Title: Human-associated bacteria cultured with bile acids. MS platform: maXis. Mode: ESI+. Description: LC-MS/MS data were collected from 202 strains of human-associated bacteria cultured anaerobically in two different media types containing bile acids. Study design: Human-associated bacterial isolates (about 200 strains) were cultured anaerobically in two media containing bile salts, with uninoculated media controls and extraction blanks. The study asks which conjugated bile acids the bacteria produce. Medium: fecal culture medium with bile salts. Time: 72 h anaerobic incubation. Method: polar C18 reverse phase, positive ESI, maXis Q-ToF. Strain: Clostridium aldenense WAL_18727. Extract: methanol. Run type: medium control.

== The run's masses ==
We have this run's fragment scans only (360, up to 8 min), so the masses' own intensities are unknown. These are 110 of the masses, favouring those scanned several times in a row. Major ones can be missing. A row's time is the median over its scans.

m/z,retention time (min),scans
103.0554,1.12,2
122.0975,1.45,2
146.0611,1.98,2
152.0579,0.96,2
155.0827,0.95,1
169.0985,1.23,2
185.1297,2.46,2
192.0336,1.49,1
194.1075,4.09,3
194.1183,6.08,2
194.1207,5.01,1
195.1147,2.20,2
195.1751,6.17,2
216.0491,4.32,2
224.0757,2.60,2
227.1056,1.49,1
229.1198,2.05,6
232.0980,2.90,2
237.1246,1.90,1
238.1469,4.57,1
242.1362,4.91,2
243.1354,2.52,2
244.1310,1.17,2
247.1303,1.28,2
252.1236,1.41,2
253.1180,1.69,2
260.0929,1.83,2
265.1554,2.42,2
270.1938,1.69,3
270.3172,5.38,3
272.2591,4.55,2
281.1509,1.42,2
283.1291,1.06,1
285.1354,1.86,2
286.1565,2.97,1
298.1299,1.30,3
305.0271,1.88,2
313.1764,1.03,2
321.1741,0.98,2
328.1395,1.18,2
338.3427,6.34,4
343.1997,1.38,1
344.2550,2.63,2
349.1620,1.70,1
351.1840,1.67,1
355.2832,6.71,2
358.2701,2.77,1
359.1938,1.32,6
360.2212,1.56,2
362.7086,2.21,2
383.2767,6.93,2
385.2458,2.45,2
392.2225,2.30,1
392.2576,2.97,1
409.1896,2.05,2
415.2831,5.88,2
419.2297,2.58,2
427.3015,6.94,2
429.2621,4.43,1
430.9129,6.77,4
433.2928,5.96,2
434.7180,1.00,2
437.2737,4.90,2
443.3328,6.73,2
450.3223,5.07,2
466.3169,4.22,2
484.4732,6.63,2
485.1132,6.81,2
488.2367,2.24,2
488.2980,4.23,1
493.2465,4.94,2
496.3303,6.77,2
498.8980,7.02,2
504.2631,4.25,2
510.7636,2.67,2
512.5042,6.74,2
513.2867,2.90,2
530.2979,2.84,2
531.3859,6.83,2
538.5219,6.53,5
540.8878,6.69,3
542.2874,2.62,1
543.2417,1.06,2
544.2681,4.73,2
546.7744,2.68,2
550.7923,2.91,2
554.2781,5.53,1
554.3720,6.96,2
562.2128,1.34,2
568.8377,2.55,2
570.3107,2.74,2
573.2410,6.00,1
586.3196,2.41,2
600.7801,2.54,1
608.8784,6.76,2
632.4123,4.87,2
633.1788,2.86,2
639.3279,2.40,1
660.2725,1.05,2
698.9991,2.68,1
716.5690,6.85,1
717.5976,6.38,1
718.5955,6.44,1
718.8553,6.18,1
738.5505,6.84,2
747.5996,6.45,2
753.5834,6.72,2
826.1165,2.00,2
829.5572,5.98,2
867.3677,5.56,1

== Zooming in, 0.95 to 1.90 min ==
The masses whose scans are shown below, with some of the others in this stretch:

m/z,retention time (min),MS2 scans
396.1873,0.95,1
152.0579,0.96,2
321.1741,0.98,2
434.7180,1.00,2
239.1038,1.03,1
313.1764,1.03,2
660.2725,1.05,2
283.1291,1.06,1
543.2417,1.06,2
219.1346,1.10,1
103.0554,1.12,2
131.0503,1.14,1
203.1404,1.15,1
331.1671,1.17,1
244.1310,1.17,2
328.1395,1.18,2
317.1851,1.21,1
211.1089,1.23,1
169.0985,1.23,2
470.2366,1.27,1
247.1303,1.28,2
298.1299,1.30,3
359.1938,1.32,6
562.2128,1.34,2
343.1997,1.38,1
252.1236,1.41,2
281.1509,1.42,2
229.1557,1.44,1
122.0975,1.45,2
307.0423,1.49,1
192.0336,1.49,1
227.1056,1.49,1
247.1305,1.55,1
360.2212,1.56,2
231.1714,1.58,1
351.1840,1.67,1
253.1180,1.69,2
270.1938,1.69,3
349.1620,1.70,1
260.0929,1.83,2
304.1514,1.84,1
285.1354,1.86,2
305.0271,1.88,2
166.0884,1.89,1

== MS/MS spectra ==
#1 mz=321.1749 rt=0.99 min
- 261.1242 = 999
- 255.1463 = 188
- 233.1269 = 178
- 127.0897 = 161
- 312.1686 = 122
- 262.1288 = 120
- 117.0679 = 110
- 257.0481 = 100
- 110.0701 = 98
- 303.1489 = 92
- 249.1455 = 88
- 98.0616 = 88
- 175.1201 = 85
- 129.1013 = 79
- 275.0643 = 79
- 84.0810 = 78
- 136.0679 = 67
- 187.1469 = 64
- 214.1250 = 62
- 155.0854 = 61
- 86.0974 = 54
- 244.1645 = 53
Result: Tentative composition C15H22N5O3+. What was isolated is the M+1 isotope of that ion.

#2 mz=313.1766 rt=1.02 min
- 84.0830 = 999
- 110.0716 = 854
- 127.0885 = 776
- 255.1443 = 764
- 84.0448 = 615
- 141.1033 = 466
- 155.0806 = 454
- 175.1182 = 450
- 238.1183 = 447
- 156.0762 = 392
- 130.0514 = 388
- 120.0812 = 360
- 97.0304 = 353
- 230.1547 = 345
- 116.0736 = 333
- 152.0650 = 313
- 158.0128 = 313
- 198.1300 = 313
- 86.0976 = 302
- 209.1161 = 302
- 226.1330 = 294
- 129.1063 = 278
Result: Small ions: 120.0812 C8H10N+, 84.0448 C4H6NO+. Possible markers: 120.0812 (phenylalanine immonium), 84.0448 (glutamate or glutamine fragment).

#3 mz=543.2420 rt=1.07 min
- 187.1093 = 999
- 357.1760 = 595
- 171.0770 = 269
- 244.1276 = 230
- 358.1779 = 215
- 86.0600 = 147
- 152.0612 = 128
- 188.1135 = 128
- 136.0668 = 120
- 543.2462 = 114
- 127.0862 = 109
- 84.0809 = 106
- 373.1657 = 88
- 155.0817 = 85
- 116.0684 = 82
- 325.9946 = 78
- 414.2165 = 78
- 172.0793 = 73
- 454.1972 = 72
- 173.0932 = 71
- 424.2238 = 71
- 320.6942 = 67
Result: C22H35N6O10+; most likely C22H34N6O10 as [M+H]+. No structure assigned. This scan alone may not settle the call.
Peaks: 543.2462: C22H35N6O10+ (precursor); 244.1276: C8H16N6O3+•; 187.1093: C11H13N3+•; 171.0770: C7H11N2O3+; 155.0817: C7H11N2O2+; 152.0612: C12H8+•; 127.0862: C6H11N2O+; 86.0600: C4H8NO+; 84.0809: C5H10N+

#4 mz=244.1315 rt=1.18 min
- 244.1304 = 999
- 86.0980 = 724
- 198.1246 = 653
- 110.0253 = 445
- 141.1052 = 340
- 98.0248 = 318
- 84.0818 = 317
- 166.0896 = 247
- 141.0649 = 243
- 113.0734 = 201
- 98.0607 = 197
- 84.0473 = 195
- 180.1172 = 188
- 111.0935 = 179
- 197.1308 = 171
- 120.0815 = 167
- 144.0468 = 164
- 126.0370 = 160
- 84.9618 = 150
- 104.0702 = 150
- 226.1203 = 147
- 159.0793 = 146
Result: Precursor loses H2O to 226.1203. Small ions: 120.0815 C8H10N+, 104.0702 C4H10NO2+, 98.0607 C5H8NO+. Possible markers: 120.0815 (phenylalanine immonium).

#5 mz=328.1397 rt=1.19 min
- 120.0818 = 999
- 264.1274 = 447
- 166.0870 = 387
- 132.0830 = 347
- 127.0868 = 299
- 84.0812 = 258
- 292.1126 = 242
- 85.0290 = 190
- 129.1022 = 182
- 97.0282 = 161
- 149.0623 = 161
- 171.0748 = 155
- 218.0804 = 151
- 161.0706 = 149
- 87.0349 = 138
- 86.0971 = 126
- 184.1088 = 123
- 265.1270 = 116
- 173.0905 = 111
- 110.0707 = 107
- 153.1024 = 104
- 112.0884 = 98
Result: Tentative composition C15H22NO7+.

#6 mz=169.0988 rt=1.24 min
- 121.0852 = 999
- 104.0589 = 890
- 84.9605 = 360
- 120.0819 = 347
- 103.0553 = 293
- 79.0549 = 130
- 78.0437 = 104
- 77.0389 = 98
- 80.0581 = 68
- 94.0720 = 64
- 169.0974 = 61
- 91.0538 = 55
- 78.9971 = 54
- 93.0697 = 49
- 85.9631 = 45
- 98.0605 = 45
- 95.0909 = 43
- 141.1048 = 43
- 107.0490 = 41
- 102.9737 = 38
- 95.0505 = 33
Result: Small ions: 91.0538 C7H7+, 79.0549 C6H7+, 77.0389 C6H5+.

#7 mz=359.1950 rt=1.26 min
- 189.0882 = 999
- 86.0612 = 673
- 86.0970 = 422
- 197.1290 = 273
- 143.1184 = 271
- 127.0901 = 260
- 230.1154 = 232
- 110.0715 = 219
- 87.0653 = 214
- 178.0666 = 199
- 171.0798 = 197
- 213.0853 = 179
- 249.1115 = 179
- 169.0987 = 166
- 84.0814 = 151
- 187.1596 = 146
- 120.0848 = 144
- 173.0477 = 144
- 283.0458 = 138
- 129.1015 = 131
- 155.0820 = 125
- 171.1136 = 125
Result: Tentative composition C15H27N4O6+. This scan alone may not settle the call.

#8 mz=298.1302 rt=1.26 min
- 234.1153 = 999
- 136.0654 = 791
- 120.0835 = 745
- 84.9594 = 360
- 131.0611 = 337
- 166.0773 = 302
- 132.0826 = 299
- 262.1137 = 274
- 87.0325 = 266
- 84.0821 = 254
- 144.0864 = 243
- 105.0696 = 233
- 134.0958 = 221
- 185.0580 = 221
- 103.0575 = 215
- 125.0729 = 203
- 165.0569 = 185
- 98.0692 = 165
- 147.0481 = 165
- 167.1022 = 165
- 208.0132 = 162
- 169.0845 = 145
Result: The ion is C14H20NO6+. This scan alone may not settle the call. Much of the strong signal is not assigned to this ion.

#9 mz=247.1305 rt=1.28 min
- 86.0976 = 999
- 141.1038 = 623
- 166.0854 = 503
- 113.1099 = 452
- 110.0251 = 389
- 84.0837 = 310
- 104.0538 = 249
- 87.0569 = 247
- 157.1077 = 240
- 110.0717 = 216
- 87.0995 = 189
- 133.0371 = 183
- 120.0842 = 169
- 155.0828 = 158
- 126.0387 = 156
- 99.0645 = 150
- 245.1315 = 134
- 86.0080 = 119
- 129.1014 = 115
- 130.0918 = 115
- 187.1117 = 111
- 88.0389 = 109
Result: The ion is C10H19N2O5+. This scan alone may not settle the call.

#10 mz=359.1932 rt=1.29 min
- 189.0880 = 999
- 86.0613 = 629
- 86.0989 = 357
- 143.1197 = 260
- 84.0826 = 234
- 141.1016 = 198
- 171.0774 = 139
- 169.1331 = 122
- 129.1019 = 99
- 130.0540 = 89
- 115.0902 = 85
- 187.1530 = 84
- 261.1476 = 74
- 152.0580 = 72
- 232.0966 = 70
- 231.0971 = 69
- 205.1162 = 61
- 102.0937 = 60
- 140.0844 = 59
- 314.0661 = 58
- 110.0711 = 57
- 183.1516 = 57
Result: Tentative composition C15H27N4O6+. This scan alone may not settle the call.

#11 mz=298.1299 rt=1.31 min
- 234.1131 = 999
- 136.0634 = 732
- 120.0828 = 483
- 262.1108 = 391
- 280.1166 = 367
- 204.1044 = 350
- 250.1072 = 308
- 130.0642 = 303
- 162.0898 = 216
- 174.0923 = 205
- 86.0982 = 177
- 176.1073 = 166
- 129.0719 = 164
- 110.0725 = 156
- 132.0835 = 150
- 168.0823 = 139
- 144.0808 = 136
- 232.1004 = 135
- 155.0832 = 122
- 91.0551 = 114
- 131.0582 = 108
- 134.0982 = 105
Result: The ion is C14H20NO6+. This scan alone may not settle the call.

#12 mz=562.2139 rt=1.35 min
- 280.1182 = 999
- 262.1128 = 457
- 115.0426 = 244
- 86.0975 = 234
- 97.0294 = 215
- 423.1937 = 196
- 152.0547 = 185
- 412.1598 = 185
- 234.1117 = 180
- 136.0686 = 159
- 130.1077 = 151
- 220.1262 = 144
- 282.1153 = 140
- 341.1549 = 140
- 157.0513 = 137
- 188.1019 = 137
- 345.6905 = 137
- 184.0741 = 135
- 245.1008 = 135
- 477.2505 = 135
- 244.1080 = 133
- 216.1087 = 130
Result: Tentative composition C24H36NO14+. This scan alone may not settle the call.
Peaks: 412.1598: C19H26NO9+; 280.1182: C14H18NO5+; 245.1008: C11H17O6+; 244.1080: C15H16O3+•; 234.1117: C13H16NO3+; 157.0513: C10H7NO+•; 152.0547: C4H10NO5+; 115.0426: C8H5N+•; 97.0294: C5H5O2+

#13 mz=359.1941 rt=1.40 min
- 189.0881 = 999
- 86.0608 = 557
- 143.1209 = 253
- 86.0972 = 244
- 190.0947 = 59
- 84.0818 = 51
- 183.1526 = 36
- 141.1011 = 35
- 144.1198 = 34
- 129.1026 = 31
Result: C15H27N4O6+; most likely C15H26N4O6 as [M+H]+. No structure assigned.

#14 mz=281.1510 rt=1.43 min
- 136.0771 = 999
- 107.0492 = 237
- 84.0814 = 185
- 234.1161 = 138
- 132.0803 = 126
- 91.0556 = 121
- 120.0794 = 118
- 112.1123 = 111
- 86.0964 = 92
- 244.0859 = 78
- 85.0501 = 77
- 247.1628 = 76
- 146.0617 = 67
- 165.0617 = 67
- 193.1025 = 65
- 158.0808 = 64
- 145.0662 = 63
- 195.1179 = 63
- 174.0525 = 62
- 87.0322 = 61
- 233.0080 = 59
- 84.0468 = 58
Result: The ion is C14H21N2O4+. This scan alone may not settle the call.

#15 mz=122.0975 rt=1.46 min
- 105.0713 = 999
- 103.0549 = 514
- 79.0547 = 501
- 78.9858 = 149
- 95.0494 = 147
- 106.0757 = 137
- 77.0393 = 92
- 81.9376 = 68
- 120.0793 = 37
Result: Precursor loses NH3 to 105.0713. Small ions: 79.0547 C6H7+, 77.0393 C6H5+.

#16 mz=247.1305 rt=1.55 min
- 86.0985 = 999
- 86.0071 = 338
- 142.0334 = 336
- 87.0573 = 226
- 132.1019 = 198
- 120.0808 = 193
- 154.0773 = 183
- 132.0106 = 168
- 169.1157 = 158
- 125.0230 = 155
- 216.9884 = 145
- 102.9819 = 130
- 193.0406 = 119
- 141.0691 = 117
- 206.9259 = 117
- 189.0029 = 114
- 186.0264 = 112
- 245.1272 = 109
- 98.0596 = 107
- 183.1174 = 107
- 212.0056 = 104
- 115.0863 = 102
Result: Tentative composition C10H19N2O5+. This scan alone may not settle the call. Much of the strong signal is not assigned to this ion.

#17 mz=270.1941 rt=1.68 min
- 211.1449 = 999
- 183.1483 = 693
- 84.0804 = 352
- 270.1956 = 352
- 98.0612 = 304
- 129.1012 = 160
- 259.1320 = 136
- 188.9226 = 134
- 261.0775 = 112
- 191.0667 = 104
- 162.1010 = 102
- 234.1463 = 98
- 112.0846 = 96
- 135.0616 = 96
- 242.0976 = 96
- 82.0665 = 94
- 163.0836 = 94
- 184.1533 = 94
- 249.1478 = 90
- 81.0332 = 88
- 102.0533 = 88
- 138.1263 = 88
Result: C12H24N5O2+; most likely C12H23N5O2 as [M+H]+. No structure assigned. Likely class: Carboxylic acids and derivatives. This scan alone may not settle the call.
Peaks: 270.1956: C12H24N5O2+ (precursor); 211.1449: C11H19N2O2+ loss of CH5N3; 183.1483: C10H19N2O+ loss of C2H5N3O; 84.0804: C5H10N+; 81.0332: C5H5O+
Possible structures for C12H23N5O2 [M+H]+ (probability): cyclo(L-Leu-Arg), CC(C)CC1NC(=O)C(CCCNC(=N)N)NC1=O 28%; CCC(C)C1NC(=O)C(CCCNC(=N)N)NC1=O (in silico) 5%; other 67%

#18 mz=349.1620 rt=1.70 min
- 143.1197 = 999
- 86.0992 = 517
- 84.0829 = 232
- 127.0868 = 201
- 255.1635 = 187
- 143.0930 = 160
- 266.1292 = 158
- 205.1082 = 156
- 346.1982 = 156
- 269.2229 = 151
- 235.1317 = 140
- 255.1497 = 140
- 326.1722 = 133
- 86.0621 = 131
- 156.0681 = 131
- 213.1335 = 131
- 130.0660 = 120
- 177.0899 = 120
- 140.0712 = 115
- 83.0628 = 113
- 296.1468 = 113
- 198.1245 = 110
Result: Small ions: 140.0712 C7H10NO2+, 130.0660 C9H8N+, 127.0868 C6H11N2O+.

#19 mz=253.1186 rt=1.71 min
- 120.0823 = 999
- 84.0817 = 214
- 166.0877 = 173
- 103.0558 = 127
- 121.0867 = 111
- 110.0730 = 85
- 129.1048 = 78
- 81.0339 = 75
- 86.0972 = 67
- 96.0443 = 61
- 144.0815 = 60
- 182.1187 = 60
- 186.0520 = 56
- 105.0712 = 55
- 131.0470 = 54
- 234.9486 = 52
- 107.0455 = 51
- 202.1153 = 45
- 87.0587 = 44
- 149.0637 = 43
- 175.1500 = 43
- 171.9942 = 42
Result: Tentative composition C12H17N2O4+.

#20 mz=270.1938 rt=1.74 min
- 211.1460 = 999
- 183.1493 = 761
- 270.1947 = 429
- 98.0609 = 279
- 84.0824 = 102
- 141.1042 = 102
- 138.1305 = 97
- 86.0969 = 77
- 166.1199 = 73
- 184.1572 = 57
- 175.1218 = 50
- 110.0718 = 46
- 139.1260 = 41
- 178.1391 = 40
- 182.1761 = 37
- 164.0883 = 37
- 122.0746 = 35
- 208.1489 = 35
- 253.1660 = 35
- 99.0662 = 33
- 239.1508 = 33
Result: Tentative composition C12H24N5O2+.

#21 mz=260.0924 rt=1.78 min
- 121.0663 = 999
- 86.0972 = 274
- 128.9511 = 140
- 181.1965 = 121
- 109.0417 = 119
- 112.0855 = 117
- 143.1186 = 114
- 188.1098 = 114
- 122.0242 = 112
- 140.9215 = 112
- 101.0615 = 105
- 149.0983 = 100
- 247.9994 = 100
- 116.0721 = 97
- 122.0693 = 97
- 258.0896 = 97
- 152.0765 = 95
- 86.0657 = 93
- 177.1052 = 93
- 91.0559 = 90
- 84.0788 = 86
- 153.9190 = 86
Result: Tentative composition C14H14NO4+. This scan alone may not settle the call. Much of the strong signal is not assigned to this ion.

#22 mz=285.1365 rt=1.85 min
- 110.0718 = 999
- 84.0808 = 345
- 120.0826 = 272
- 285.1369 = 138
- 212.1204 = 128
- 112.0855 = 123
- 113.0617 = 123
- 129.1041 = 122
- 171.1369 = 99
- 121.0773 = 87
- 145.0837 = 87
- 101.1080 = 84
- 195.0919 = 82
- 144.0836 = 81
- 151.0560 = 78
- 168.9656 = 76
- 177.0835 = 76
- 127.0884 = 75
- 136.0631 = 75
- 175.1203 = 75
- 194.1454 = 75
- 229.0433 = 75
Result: C15H17N4O2+; most likely C15H16N4O2 as [M+H]+. No structure assigned. This scan alone may not settle the call.
Peaks: 285.1369: C15H17N4O2+ (precursor); 195.0919: C13H11N2+ loss of C2H6N2O2; 110.0718: C5H8N3+; 84.0808: C5H10N+
Possible structures for C15H16N4O2 [M+H]+ (probability): CYCLO(-HIS-PHE), O=C1NC(Cc2cnc[nH]2)C(=O)NC1Cc1ccccc1 26%; other 74%

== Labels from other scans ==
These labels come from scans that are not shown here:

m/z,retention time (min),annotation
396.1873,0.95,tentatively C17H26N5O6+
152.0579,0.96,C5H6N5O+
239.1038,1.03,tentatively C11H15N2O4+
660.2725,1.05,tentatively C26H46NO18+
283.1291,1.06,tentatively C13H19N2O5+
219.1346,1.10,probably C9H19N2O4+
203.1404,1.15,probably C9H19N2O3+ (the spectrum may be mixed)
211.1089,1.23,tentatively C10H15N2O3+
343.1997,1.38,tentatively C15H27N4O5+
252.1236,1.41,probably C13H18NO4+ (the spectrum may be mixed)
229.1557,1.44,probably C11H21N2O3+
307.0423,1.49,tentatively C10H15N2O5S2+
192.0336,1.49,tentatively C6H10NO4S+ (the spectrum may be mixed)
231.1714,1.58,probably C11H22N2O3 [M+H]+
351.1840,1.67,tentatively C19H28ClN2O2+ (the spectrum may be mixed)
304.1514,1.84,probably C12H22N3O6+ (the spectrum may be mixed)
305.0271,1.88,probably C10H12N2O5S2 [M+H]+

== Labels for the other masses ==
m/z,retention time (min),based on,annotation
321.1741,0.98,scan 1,perhaps an isotope peak of C15H22N5O3+
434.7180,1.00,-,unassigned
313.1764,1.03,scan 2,unassigned
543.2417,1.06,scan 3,probably C22H34N6O10 [M+H]+
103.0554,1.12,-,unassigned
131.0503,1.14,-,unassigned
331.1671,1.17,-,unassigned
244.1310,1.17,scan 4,unassigned
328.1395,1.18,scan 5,tentatively C15H22NO7+
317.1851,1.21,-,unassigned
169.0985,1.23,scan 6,unassigned
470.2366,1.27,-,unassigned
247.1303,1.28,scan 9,probably C10H19N2O5+
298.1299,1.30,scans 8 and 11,probably C14H20NO6+ (the spectrum may be mixed)
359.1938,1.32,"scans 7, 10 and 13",probably C15H26N4O6 [M+H]+
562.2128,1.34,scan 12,tentatively C24H36NO14+
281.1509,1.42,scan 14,probably C14H21N2O4+
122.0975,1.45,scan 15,unassigned
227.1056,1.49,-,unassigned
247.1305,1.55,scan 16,tentatively C10H19N2O5+ (the spectrum may be mixed)
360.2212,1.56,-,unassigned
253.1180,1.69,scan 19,tentatively C12H17N2O4+
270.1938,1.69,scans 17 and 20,probably C12H23N5O2 [M+H]+
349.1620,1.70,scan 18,unassigned
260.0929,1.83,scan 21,tentatively C14H14NO4+ (the spectrum may be mixed)
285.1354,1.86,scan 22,probably C15H16N4O2 [M+H]+
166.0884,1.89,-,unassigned